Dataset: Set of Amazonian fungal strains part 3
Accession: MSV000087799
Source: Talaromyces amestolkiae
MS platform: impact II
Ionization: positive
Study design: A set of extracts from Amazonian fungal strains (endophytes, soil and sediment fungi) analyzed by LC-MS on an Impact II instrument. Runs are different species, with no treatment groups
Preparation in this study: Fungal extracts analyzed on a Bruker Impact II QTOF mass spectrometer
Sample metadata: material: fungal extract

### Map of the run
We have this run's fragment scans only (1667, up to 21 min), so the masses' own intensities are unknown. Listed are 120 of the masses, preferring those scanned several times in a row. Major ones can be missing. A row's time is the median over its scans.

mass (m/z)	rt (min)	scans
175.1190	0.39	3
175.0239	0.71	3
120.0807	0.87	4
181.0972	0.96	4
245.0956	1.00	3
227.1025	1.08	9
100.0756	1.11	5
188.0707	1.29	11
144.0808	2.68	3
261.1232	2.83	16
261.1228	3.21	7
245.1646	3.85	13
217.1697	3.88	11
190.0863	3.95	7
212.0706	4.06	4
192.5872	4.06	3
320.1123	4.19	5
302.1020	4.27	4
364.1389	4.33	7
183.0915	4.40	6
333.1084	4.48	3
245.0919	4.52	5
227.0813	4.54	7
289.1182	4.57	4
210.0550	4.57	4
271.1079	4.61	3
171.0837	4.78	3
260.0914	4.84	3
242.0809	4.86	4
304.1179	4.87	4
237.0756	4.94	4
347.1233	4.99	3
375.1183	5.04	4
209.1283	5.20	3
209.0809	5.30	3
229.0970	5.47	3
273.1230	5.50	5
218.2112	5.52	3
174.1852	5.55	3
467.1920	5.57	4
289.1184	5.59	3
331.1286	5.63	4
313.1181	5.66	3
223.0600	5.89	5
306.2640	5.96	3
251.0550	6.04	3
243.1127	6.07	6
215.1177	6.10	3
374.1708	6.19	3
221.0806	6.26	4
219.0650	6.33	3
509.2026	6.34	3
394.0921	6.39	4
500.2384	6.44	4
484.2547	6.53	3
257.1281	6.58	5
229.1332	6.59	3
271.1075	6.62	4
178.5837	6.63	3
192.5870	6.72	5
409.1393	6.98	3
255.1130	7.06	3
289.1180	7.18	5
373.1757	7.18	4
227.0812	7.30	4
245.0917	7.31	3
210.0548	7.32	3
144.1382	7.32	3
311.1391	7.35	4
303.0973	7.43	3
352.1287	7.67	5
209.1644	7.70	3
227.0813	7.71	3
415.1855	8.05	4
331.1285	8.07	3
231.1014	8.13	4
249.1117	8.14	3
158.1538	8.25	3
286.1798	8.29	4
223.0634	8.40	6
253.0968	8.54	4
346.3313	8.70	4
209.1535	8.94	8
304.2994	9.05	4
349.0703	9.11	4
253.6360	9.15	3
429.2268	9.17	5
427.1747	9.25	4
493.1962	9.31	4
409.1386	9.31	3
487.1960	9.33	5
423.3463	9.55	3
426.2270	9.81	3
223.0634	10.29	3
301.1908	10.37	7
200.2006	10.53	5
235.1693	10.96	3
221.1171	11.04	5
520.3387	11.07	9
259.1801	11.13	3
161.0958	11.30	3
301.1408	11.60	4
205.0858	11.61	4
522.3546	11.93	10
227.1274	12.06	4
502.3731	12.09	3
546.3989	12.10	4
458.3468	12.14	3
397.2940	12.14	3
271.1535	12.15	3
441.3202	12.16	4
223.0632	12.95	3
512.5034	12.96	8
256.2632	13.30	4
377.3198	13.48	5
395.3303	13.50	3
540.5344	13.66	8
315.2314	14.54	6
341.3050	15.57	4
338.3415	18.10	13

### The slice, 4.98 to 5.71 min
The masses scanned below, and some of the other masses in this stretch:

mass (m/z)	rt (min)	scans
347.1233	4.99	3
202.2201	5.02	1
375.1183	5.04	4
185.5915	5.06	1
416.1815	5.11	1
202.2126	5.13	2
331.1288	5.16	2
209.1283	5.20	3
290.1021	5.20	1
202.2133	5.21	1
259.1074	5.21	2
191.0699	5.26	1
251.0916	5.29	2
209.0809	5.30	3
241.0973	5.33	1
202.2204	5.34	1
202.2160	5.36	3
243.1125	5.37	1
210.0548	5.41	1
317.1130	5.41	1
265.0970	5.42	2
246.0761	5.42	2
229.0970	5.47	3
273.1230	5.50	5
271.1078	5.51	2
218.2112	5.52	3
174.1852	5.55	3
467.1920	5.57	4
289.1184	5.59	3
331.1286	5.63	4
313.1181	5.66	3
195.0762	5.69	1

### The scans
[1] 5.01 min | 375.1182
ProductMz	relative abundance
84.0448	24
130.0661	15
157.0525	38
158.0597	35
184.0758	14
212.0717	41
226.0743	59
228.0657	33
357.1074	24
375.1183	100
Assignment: Mass differences fit H2O to 357.1074. Small ions: 84.0448 C4H6NO+. Commonly read as 84.0448 (glutamate or glutamine fragment), though other structures fit. No formula scored well. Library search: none.

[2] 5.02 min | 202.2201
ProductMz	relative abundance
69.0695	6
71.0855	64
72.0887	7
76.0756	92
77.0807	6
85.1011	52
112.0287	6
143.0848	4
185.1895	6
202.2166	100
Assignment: No formula scored well. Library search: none.

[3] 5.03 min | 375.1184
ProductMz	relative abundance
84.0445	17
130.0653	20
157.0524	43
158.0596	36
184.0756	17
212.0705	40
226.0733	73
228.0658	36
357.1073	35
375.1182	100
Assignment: Ion C18H19N2O7+; neutral C18H18N2O7, RDBE 11; structure open.
Peak formulas, by exact mass: 375.1182 C18H19N2O7+ (precursor); 357.1073 C18H17N2O6+ (H2O lost); 228.0658 C13H10NO3+; 226.0733 C13H10N2O2+•; 212.0705 C13H10NO2+; 184.0756 C12H10NO+; 158.0596 C10H8NO+; 157.0524 C10H7NO+•; 130.0653 C9H8N+; 84.0445 C4H6NO+

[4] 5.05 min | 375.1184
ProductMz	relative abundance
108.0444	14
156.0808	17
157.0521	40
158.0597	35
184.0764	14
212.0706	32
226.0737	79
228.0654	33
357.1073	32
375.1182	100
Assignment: C18H19N2O7+ fits the precursor's mass; [M+H]+ of C18H18N2O7. Structure not assigned.
Peak formulas, by exact mass: 375.1182 C18H19N2O7+ (precursor); 357.1073 C18H17N2O6+ (H2O lost); 228.0654 C13H10NO3+; 226.0737 C13H10N2O2+•; 212.0706 C13H10NO2+; 184.0764 C12H10NO+; 158.0597 C10H8NO+; 157.0521 C10H7NO+•; 156.0808 C11H10N+; 108.0444 C6H6NO+

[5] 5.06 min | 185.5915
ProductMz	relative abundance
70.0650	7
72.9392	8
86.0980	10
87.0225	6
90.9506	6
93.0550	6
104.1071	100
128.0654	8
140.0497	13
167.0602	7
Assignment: No formula scored well. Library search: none.

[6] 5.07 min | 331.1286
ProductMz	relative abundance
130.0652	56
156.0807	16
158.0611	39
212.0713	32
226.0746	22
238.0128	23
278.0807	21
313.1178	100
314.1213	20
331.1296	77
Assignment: Mass differences fit H2O to 313.1178. Small ions: 156.0807 C11H10N+, 130.0652 C9H8N+. Commonly read as 130.0652 (indole methylene), though other structures fit. No formula scored well. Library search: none.

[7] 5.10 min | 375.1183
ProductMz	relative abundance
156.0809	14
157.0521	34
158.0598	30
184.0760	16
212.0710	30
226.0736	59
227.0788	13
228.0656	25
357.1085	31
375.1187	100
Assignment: Formula C18H18N2O7 ([M+H]+), rings plus double bonds: 11. No structure assigned.
Peak formulas, by exact mass: 375.1187 C18H19N2O7+ (precursor); 357.1085 C18H17N2O6+ (H2O lost); 228.0656 C13H10NO3+; 226.0736 C13H10N2O2+•; 212.0710 C13H10NO2+; 184.0760 C12H10NO+; 158.0598 C10H8NO+; 157.0521 C10H7NO+•; 156.0809 C11H10N+

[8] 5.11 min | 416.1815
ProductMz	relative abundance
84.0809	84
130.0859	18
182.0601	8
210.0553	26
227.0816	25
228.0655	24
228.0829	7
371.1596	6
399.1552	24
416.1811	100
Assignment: Best ion formula, uncertain: C21H26N3O6+.
Peak formulas, by exact mass: 416.1811 C21H26N3O6+ (precursor); 399.1552 C21H23N2O6+ (NH3 lost); 371.1596 C20H23N2O5+ (CH3NO lost); 228.0655 C13H10NO3+; 227.0816 C13H11N2O2+; 210.0553 C13H8NO2+; 182.0601 C12H8NO+; 130.0859 C6H12NO2+; 84.0809 C5H10N+

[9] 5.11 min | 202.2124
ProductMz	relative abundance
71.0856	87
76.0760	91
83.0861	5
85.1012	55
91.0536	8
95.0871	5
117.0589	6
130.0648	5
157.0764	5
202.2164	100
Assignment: No formula scored well. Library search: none.

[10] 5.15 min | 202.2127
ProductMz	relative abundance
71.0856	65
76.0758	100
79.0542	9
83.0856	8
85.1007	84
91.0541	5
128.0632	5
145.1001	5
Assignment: No formula scored well. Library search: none.

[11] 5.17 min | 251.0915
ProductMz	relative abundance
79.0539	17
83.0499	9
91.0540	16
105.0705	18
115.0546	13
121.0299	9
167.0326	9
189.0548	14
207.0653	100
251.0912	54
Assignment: Best ion formula, uncertain: C13H15O5+.
Peak formulas, by exact mass: 251.0912 C13H15O5+ (precursor); 207.0653 C11H11O4+ (C2H4O lost); 189.0548 C11H9O3+ (C2H6O2 lost); 115.0546 C9H7+; 105.0705 C8H9+; 91.0540 C7H7+; 83.0499 C5H7O+; 79.0539 C6H7+

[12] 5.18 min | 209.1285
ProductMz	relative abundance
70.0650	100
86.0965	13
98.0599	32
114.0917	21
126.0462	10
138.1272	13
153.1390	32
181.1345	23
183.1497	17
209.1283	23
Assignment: Composition C11H17N2O2+; not identified further.
Peak formulas, by exact mass: 209.1283 C11H17N2O2+ (precursor); 181.1345 C10H17N2O+ (CO lost); 153.1390 C9H17N2+ (C2O2 lost); 138.1272 C9H16N+ (C2HNO2 lost); 126.0462 C10H6+•; 114.0917 C6H12NO+ (C5H5NO lost); 98.0599 C5H8NO+; 86.0965 C5H12N+; 70.0650 C4H8N+

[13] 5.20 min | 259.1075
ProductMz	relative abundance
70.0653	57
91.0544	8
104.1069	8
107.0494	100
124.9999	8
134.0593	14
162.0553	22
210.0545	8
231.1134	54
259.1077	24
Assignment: C14H15N2O3+; most likely C14H14N2O3 as [M+H]+. No structure assigned.
Peak formulas, by exact mass: 259.1077 C14H15N2O3+ (precursor); 231.1134 C13H15N2O2+ (CO lost); 210.0545 C13H8NO2+; 162.0553 C9H8NO2+ (C5H7NO lost); 134.0593 C8H8NO+; 107.0494 C7H7O+; 91.0544 C7H7+; 70.0653 C4H8N+
Possible structures for C14H14N2O3 [M+H]+ (probability): 19% O=C1NC(=Cc2ccc(O)cc2)C(=O)N2CCCC12 (in silico); 81% other

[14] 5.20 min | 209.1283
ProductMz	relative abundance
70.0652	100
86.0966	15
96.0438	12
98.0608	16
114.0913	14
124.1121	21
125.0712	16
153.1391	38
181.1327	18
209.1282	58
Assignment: Composition C11H17N2O2+; not identified further.
Peak formulas, by exact mass: 209.1282 C11H17N2O2+ (precursor); 181.1327 C10H17N2O+ (CO lost); 153.1391 C9H17N2+ (C2O2 lost); 125.0712 C6H9N2O+ (C5H8O lost); 124.1121 C8H14N+ (C3H3NO2 lost); 114.0913 C6H12NO+ (C5H5NO lost); 98.0608 C5H8NO+; 96.0438 C5H6NO+; 86.0966 C5H12N+; 70.0652 C4H8N+

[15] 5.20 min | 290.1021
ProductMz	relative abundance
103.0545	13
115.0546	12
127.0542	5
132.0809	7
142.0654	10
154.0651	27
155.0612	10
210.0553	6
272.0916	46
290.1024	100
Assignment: Best ion formula, uncertain: C15H16NO5+.
Peak formulas, by exact mass: 290.1024 C15H16NO5+ (precursor); 272.0916 C15H14NO4+ (H2O lost); 210.0553 C13H8NO2+; 154.0651 C11H8N+; 142.0654 C10H8N+; 132.0809 C9H10N+; 127.0542 C10H7+; 115.0546 C9H7+; 103.0545 C8H7+

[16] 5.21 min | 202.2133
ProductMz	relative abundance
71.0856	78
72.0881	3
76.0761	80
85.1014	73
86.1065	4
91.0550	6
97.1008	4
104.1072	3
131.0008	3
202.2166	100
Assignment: C12H28NO+; most likely C12H27NO as [M+H]+. No structure assigned.
Peak formulas, by exact mass: 202.2166 C12H28NO+ (precursor); 104.1072 C5H14NO+ (C7H14 lost); 97.1008 C7H13+; 85.1014 C6H13+; 76.0761 C3H10NO+; 71.0856 C5H11+

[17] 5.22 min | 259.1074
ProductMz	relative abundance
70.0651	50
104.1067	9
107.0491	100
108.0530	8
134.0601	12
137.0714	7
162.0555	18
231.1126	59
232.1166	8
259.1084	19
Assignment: C14H15N2O3+; most likely C14H14N2O3 as [M+H]+. No structure assigned.
Peak formulas, by exact mass: 259.1084 C14H15N2O3+ (precursor); 231.1126 C13H15N2O2+ (CO lost); 162.0555 C9H8NO2+ (C5H7NO lost); 137.0714 C7H9N2O+; 134.0601 C8H8NO+; 107.0491 C7H7O+; 70.0651 C4H8N+
Possible structures for C14H14N2O3 [M+H]+ (probability): 19% O=C1NC(=Cc2ccc(O)cc2)C(=O)N2CCCC12 (in silico); 81% other

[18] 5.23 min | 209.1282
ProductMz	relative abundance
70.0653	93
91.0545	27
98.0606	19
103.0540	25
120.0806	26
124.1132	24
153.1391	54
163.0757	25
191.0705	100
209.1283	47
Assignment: Best ion formula, uncertain: C11H17N2O2+.
Peak formulas, by exact mass: 209.1283 C11H17N2O2+ (precursor); 163.0757 C10H11O2+ (CH6N2 lost); 153.1391 C9H17N2+ (C2O2 lost); 120.0806 C8H10N+ (C3H7NO2 lost); 103.0540 C8H7+; 98.0606 C5H8NO+; 91.0545 C7H7+; 70.0653 C4H8N+

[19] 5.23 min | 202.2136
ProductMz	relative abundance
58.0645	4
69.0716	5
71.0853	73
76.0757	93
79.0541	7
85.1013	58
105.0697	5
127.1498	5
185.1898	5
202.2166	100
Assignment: C12H28NO+; most likely C12H27NO as [M+H]+. No structure assigned.
Peak formulas, by exact mass: 202.2166 C12H28NO+ (precursor); 185.1898 C12H25O+ (NH3 lost); 85.1013 C6H13+; 76.0757 C3H10NO+; 71.0853 C5H11+; 58.0645 C3H8N+

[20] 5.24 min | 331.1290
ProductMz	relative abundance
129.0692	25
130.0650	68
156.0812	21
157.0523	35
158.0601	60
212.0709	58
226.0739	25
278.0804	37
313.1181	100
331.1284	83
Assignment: Best ion formula, uncertain: C17H19N2O5+. Another ion of the same compound would help confirm this.
Peak formulas, by exact mass: 331.1284 C17H19N2O5+ (precursor); 313.1181 C17H17N2O4+ (H2O lost); 278.0804 C17H12NO3+ (2 H2O + NH3 lost); 226.0739 C13H10N2O2+•; 212.0709 C13H10NO2+; 158.0601 C10H8NO+; 157.0523 C10H7NO+•; 156.0812 C11H10N+; 130.0650 C9H8N+; 129.0692 C10H9+

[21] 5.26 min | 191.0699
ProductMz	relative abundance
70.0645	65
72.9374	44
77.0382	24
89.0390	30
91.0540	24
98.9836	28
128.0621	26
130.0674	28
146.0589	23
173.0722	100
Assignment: Small ions: 91.0540 C7H7+, 89.0390 C7H5+, 77.0382 C6H5+, 70.0645 C4H8N+. Commonly read as 91.0540 (benzyl or tropylium), 70.0645 (proline immonium), though other structures fit. No formula scored well. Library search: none.

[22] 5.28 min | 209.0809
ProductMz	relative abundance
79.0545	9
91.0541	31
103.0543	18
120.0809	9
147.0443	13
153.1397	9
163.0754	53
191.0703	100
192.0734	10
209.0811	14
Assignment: C11H13O4+; most likely C11H12O4 as [M+H]+. No structure assigned.
Peak formulas, by exact mass: 209.0811 C11H13O4+ (precursor); 191.0703 C11H11O3+ (H2O lost); 163.0754 C10H11O2+ (CH2O2 lost); 147.0443 C9H7O2+ (C2H6O2 lost); 103.0543 C8H7+; 91.0541 C7H7+; 79.0545 C6H7+

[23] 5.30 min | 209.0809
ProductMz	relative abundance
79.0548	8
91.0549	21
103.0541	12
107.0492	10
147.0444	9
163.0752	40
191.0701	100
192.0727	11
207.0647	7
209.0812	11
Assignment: C11H13O4+; most likely C11H12O4 as [M+H]+. No structure assigned.
Peak formulas, by exact mass: 209.0812 C11H13O4+ (precursor); 191.0701 C11H11O3+ (H2O lost); 163.0752 C10H11O2+ (CH2O2 lost); 147.0444 C9H7O2+ (C2H6O2 lost); 107.0492 C7H7O+; 103.0541 C8H7+; 91.0549 C7H7+; 79.0548 C6H7+

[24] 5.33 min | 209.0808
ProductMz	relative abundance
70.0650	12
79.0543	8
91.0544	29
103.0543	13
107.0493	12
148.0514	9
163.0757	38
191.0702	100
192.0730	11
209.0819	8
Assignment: Mass differences fit H2O to 191.0702, CH2O2 to 163.0757. Small ions: 107.0493 C7H7O+, 103.0543 C8H7+, 91.0544 C7H7+, 79.0543 C6H7+, 70.0650 C4H8N+. Commonly read as 91.0544 (benzyl or tropylium), though other structures fit. No formula scored well. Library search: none.

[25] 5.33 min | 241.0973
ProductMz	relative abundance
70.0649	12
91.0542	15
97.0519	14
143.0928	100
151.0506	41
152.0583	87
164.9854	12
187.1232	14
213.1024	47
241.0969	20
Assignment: Mass differences fit CO to 213.1024. Small ions: 91.0542 C7H7+, 70.0649 C4H8N+. No formula scored well. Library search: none.

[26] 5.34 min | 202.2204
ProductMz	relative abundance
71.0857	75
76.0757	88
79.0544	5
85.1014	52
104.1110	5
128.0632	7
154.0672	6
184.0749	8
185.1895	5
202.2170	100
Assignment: No formula scored well. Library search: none.

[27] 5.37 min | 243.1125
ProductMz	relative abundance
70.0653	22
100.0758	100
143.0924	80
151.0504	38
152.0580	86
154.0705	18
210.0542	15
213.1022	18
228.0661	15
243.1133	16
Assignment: C14H15N2O2+; most likely C14H14N2O2 as [M+H]+. No structure assigned.
Peak formulas, by exact mass: 243.1133 C14H15N2O2+ (precursor); 213.1022 C13H13N2O+ (CH2O lost); 152.0580 C7H8N2O2+•; 151.0504 C7H7N2O2+ (C7H8 lost); 100.0758 C5H10NO+; 70.0653 C4H8N+
Possible structures for C14H14N2O2 [M+H]+ (probability): 21% cyclo(6,7-en-Pro-Phe), O=C1NC(Cc2ccccc2)C(=O)N2CCC=C12; 79% other

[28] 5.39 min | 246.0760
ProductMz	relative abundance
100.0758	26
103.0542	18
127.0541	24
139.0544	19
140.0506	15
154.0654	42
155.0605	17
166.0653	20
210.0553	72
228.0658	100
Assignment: C13H12NO4+; most likely C13H11NO4 as [M+H]+. No structure assigned.
Peak formulas, by exact mass: 228.0658 C13H10NO3+ (H2O lost); 210.0553 C13H8NO2+ (2 H2O lost); 166.0653 C12H8N+ (CH4O4 lost); 154.0654 C11H8N+ (C2H4O4 lost); 139.0544 C11H7+; 127.0541 C10H7+; 103.0542 C8H7+

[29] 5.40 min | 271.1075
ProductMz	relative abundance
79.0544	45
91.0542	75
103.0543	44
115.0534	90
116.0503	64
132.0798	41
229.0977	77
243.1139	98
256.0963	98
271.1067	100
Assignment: C15H15N2O3+; most likely C15H14N2O3 as [M+H]+. No structure assigned.
Peak formulas, by exact mass: 271.1067 C15H15N2O3+ (precursor); 243.1139 C14H15N2O2+ (CO lost); 229.0977 C13H13N2O2+ (C2H2O lost); 116.0503 C8H6N+; 115.0534 C9H7+; 103.0543 C8H7+; 91.0542 C7H7+; 79.0544 C6H7+

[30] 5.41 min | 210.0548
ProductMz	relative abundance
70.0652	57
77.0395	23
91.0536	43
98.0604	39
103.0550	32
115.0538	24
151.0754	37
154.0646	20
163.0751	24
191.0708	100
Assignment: Appears at about the same time as scan 28, and the two masses fit one molecule, C13H11NO4, as [M+H]+ there and [M+H-2H2O]+ here. That would make the ion C13H8NO2+.

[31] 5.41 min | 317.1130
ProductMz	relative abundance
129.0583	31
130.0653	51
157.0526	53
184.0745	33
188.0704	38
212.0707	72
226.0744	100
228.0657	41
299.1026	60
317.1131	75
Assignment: Formula C16H16N2O5 ([M+H]+), rings plus double bonds: 10. No structure assigned.
Peak formulas, by exact mass: 317.1131 C16H17N2O5+ (precursor); 299.1026 C16H15N2O4+ (H2O lost); 228.0657 C13H10NO3+ (C3H7NO2 lost); 226.0744 C13H10N2O2+•; 212.0707 C13H10NO2+; 188.0704 C11H10NO2+; 157.0526 C10H7NO+•; 130.0653 C9H8N+; 129.0583 C9H7N+•

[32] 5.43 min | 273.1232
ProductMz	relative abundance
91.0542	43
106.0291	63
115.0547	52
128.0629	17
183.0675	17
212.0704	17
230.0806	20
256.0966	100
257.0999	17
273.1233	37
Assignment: C15H17N2O3+; most likely C15H16N2O3 as [M+H]+. No structure assigned.
Peak formulas, by exact mass: 273.1233 C15H17N2O3+ (precursor); 256.0966 C15H14NO3+ (NH3 lost); 230.0806 C13H12NO3+ (C2H5N lost); 212.0704 C13H10NO2+ (C2H7NO lost); 183.0675 C12H9NO+•; 128.0629 C10H8+•; 115.0547 C9H7+; 106.0291 C6H4NO+; 91.0542 C7H7+
Possible structures for C15H16N2O3 [M+H]+ (probability): 35% Pestalamide C, NC(=O)c1cn(CCO)c(Cc2ccccc2)cc1=O; 65% other

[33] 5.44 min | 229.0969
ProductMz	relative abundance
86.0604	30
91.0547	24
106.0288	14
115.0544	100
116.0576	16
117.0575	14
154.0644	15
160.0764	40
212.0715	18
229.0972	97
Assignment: Composition C13H13N2O2+; not identified further.
Peak formulas, by exact mass: 229.0972 C13H13N2O2+ (precursor); 212.0715 C13H10NO2+ (NH3 lost); 160.0764 C10H10NO+ (C3H3NO lost); 154.0644 C11H8N+ (C2H5NO2 lost); 115.0544 C9H7+; 106.0288 C6H4NO+; 91.0547 C7H7+; 86.0604 C4H8NO+

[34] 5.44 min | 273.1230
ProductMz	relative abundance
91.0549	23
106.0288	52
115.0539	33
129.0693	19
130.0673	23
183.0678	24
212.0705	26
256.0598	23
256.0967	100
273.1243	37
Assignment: C15H17N2O3+; most likely C15H16N2O3 as [M+H]+. No structure assigned.
Peak formulas, by exact mass: 273.1243 C15H17N2O3+ (precursor); 256.0967 C15H14NO3+ (NH3 lost); 212.0705 C13H10NO2+ (C2H7NO lost); 183.0678 C12H9NO+•; 129.0693 C10H9+; 115.0539 C9H7+; 106.0288 C6H4NO+; 91.0549 C7H7+
Possible structures for C15H16N2O3 [M+H]+ (probability): 35% Pestalamide C, NC(=O)c1cn(CCO)c(Cc2ccccc2)cc1=O; 65% other

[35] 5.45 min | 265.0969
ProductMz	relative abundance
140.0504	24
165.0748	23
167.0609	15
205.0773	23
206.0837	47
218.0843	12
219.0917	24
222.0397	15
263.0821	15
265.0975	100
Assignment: Best ion formula, uncertain: C16H13N2O2+. The call may need more than this one scan.
Peak formulas, by exact mass: 265.0975 C16H13N2O2+ (precursor); 219.0917 C15H11N2+ (CH2O2 lost); 218.0843 C15H10N2+•; 206.0837 C14H10N2+•; 167.0609 C11H7N2+ (C5H6O2 lost); 140.0504 C10H6N+
Possible structures for C16H12N2O2 [M+H]+ (probability): 25% Perlolyrine, OCc1ccc(-c2nccc3c2[nH]c2ccccc23)o1; 17% [2-(9H-pyrido[3,4-b]indol-1-yl)furan-3-yl]methanol, OCc1ccoc1-c1nccc2c1[nH]c1ccccc12; 5% OCc1ccc(-c2nccc3[nH]c4ccccc4c23)o1; 53% other

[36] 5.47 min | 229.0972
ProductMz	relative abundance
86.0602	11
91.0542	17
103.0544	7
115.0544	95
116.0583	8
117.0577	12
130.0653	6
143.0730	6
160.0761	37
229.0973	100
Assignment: Composition C13H13N2O2+; not identified further.
Peak formulas, by exact mass: 229.0973 C13H13N2O2+ (precursor); 160.0761 C10H10NO+ (C3H3NO lost); 130.0653 C9H8N+ (C4H5NO2 lost); 115.0544 C9H7+; 103.0544 C8H7+; 91.0542 C7H7+; 86.0602 C4H8NO+

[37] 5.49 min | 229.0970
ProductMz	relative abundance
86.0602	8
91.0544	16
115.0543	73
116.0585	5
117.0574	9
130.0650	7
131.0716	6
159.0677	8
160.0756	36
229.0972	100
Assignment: Composition C13H13N2O2+; not identified further.
Peak formulas, by exact mass: 229.0972 C13H13N2O2+ (precursor); 160.0756 C10H10NO+ (C3H3NO lost); 159.0677 C10H9NO+•; 130.0650 C9H8N+ (C4H5NO2 lost); 115.0543 C9H7+; 91.0544 C7H7+; 86.0602 C4H8NO+

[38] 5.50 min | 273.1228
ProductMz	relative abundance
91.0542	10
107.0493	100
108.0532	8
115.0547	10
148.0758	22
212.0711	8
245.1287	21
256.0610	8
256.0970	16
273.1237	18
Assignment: C15H17N2O3+; most likely C15H16N2O3 as [M+H]+. No structure assigned. A better scan would help confirm this.
Peak formulas, by exact mass: 273.1237 C15H17N2O3+ (precursor); 256.0970 C15H14NO3+ (NH3 lost); 245.1287 C14H17N2O2+ (CO lost); 212.0711 C13H10NO2+ (C2H7NO lost); 148.0758 C9H10NO+; 115.0547 C9H7+; 107.0493 C7H7O+; 91.0542 C7H7+
Possible structures for C15H16N2O3 [M+H]+ (probability): 31% Pestalamide C, NC(=O)c1cn(CCO)c(Cc2ccccc2)cc1=O; 69% other

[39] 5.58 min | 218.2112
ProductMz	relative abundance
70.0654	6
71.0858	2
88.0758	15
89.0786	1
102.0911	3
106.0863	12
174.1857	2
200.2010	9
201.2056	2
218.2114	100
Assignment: [M+H]+ of C12H27NO2; best candidate, uncertain: 2-[2-hydroxyethyl(octyl)amino]ethanol, CCCCCCCCN(CCO)CCO. Likely class: Organonitrogen compounds.
Peak formulas, by exact mass: 218.2114 C12H28NO2+ (precursor); 200.2010 C12H26NO+ (H2O lost); 174.1857 C10H24NO+ (C2H4O lost); 106.0863 C4H12NO2+; 102.0911 C5H12NO+; 88.0758 C4H10NO+; 71.0858 C5H11+; 70.0654 C4H8N+
Possible structures (probability): 58% 2-[2-hydroxyethyl(octyl)amino]ethanol, CCCCCCCCN(CCO)CCO as [M+H]+; 7% Dodecanoic acid, CCCCCCCCCCCC(=O)O as [M+NH4]+; 35% other

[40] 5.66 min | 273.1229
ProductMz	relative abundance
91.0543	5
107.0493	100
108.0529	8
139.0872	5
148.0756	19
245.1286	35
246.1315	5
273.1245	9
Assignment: C15H16N2O3, seen as [M+H]+. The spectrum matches 3-[(4-hydroxyphenyl)methylidene]-2-methyl-6,7,8,8a-tetrahydropyrrolo[1,2-a]pyrazine-1,4-dione, CN1C(=O)C2CCCN2C(=O)C1=Cc1ccc(O)cc1 (MSI level 2).
Peak formulas, by exact mass: 273.1245 C15H17N2O3+ (precursor); 245.1286 C14H17N2O2+ (CO lost); 148.0756 C9H10NO+; 139.0872 C7H11N2O+; 107.0493 C7H7O+

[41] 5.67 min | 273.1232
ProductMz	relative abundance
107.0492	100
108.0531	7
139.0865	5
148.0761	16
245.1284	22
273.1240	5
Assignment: 3-[(4-hydroxyphenyl)methylidene]-2-methyl-6,7,8,8a-tetrahydropyrrolo[1,2-a]pyrazine-1,4-dione, C15H16N2O3, [M+H]+, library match (level 2). SMILES CN1C(=O)C2CCCN2C(=O)C1=Cc1ccc(O)cc1.
Peak formulas, by exact mass: 273.1240 C15H17N2O3+ (precursor); 245.1284 C14H17N2O2+ (CO lost); 148.0761 C9H10NO+; 139.0865 C7H11N2O+; 107.0492 C7H7O+

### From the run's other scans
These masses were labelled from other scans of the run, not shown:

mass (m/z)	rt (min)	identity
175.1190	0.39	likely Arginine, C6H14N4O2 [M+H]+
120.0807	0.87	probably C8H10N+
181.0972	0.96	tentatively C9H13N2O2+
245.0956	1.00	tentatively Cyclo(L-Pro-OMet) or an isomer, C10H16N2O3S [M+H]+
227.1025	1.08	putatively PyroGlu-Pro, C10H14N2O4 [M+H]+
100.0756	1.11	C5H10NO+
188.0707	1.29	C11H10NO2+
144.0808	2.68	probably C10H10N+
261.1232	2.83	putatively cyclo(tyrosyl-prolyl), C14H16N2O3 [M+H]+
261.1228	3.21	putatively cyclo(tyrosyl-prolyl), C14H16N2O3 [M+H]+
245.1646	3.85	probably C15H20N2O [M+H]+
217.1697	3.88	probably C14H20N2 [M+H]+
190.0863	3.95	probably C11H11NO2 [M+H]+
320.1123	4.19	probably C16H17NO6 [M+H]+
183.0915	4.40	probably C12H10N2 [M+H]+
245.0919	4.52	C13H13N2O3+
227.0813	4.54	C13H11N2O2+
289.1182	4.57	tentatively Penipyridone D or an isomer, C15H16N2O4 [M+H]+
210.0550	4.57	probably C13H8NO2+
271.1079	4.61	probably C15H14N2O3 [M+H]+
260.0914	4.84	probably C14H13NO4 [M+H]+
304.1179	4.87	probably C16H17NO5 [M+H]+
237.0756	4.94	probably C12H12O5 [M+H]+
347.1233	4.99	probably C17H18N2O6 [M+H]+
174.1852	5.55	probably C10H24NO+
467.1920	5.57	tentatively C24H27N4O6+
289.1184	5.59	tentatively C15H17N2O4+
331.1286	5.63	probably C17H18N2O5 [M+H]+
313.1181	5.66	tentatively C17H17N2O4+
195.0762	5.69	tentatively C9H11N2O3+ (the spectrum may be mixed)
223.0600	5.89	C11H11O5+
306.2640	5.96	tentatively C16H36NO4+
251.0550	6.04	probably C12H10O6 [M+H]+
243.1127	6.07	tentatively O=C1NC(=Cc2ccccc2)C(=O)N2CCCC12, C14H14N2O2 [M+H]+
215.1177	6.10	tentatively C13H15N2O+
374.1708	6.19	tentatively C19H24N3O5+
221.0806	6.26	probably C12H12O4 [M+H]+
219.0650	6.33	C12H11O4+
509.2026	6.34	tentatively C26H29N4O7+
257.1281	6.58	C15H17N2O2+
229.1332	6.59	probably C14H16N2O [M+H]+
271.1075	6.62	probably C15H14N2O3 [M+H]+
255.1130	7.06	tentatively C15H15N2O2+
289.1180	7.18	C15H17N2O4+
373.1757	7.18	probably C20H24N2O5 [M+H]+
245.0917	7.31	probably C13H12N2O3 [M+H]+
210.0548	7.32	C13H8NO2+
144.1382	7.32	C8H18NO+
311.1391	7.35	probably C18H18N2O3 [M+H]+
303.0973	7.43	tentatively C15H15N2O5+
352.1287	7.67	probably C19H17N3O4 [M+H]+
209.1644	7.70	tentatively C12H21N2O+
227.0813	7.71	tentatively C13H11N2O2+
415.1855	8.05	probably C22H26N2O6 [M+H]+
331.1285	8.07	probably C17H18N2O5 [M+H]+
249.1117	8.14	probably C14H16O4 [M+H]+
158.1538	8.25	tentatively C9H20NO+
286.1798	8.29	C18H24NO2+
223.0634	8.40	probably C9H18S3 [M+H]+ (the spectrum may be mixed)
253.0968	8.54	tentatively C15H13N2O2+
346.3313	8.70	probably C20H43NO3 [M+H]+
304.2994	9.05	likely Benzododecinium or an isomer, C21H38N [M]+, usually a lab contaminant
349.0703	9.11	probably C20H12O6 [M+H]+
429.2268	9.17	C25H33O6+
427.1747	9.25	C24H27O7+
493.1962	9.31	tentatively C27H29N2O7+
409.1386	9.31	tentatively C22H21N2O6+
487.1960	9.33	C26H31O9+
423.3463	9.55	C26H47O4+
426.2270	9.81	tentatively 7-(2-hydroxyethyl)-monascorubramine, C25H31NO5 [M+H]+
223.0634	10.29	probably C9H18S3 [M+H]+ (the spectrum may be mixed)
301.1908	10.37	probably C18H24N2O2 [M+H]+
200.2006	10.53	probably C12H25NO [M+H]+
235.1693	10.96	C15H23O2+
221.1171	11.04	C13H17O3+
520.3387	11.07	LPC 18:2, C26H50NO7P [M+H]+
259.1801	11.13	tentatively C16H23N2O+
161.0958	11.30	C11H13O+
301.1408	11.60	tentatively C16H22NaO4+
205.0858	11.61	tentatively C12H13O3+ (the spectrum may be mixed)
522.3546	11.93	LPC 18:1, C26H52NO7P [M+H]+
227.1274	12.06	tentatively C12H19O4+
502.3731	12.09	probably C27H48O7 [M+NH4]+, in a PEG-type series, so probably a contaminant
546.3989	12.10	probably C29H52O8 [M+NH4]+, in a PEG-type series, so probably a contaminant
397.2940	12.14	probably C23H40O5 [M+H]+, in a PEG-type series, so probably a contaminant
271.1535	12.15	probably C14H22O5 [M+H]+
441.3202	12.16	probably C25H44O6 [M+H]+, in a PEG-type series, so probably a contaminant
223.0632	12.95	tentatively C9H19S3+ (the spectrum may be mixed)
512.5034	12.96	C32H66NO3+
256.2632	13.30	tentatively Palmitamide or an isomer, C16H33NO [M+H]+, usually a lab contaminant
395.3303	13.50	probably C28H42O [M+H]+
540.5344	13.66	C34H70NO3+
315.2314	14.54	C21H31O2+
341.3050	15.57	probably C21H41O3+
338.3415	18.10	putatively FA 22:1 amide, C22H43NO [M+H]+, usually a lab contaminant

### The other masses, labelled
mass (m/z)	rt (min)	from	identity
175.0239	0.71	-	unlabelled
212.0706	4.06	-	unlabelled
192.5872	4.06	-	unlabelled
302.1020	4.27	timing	probably [M+H-H2O]+ of the molecule that gives 320.1123 (C16H17NO6)
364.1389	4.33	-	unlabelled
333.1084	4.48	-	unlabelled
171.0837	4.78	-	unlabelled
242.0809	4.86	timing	probably [M+H-H2O]+ of the molecule that gives 260.0914 (C14H13NO4)
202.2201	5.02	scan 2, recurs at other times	unlabelled (perhaps background, or a peak's tail)
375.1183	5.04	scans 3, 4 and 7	probably C18H18N2O7 [M+H]+
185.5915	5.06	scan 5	unlabelled
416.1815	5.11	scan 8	tentatively C21H26N3O6+
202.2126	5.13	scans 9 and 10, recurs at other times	unlabelled (perhaps background, or a peak's tail)
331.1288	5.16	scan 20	tentatively C17H19N2O5+
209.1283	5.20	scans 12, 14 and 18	C11H17N2O2+
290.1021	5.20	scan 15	tentatively C15H16NO5+
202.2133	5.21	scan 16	probably C12H27NO [M+H]+
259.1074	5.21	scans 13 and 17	probably C14H14N2O3 [M+H]+
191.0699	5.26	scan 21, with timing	probably [M+H-H2O]+ of the molecule that gives 209.0809 (C11H12O4)
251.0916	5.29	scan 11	tentatively C13H15O5+
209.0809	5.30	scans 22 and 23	probably C11H12O4 [M+H]+
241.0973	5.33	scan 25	unlabelled
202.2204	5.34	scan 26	unlabelled
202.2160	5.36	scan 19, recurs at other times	probably C12H27NO [M+H]+ (perhaps background, or a peak's tail)
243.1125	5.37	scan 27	probably C14H14N2O2 [M+H]+
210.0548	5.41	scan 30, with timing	probably [M+H-2H2O]+ of the molecule that gives 246.0761 (C13H11NO4)
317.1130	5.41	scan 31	probably C16H16N2O5 [M+H]+
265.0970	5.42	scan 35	tentatively C16H13N2O2+
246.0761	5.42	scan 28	probably C13H11NO4 [M+H]+
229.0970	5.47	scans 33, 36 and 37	C13H13N2O2+
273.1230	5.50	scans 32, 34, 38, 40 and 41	putatively 3-[(4-hydroxyphenyl)methylidene]-2-methyl-6,7,8,8a-tetrahydropyrrolo[1,2-a]pyrazine-1,4-dione, C15H16N2O3 [M+H]+
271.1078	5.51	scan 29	probably C15H14N2O3 [M+H]+
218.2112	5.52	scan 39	tentatively 2-[2-hydroxyethyl(octyl)amino]ethanol, C12H27NO2 [M+H]+, usually a lab contaminant
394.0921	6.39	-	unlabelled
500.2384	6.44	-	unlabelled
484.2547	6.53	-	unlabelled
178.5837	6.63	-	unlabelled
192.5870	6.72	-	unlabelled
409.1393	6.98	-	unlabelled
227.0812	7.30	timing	probably [M+H-H2O]+ of the molecule that gives 245.0917 (C13H12N2O3)
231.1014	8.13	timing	probably [M+H-H2O]+ of the molecule that gives 249.1117 (C14H16O4)
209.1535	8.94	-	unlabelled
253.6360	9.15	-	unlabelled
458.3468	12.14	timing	probably [M+NH4]+ of the molecule that gives 441.3202 (C25H44O6), in a PEG-type series, so probably a contaminant
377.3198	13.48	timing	probably [M+H-H2O]+ of the molecule that gives 395.3303 (C28H42O)

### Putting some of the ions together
- At 4.19 min, 2 masses probably come from one molecule, C16H17NO6: 320.1123 [M+H]+ and 302.1020 [M+H-H2O]+.
- At 4.84 min, 2 masses probably come from one molecule, C14H13NO4: 260.0914 [M+H]+ and 242.0809 [M+H-H2O]+.
- At 5.30 min, 2 masses probably come from one molecule, C11H12O4: 209.0809 [M+H]+ and 191.0699 [M+H-H2O]+.
- At 5.42 min, 2 masses probably come from one molecule, C13H11NO4: 246.0761 [M+H]+ and 210.0548 [M+H-2H2O]+.
- At 7.31 min, 2 masses probably come from one molecule, C13H12N2O3: 245.0917 [M+H]+ and 227.0812 [M+H-H2O]+.
- At 8.14 min, 2 masses probably come from one molecule, C14H16O4: 249.1117 [M+H]+ and 231.1014 [M+H-H2O]+.
- At 12.16 min, 2 masses probably come from one molecule, C25H44O6, in a PEG-type series, so probably a contaminant: 441.3202 [M+H]+ and 458.3468 [M+NH4]+.
- At 13.50 min, 2 masses probably come from one molecule, C28H42O: 395.3303 [M+H]+ and 377.3198 [M+H-H2O]+.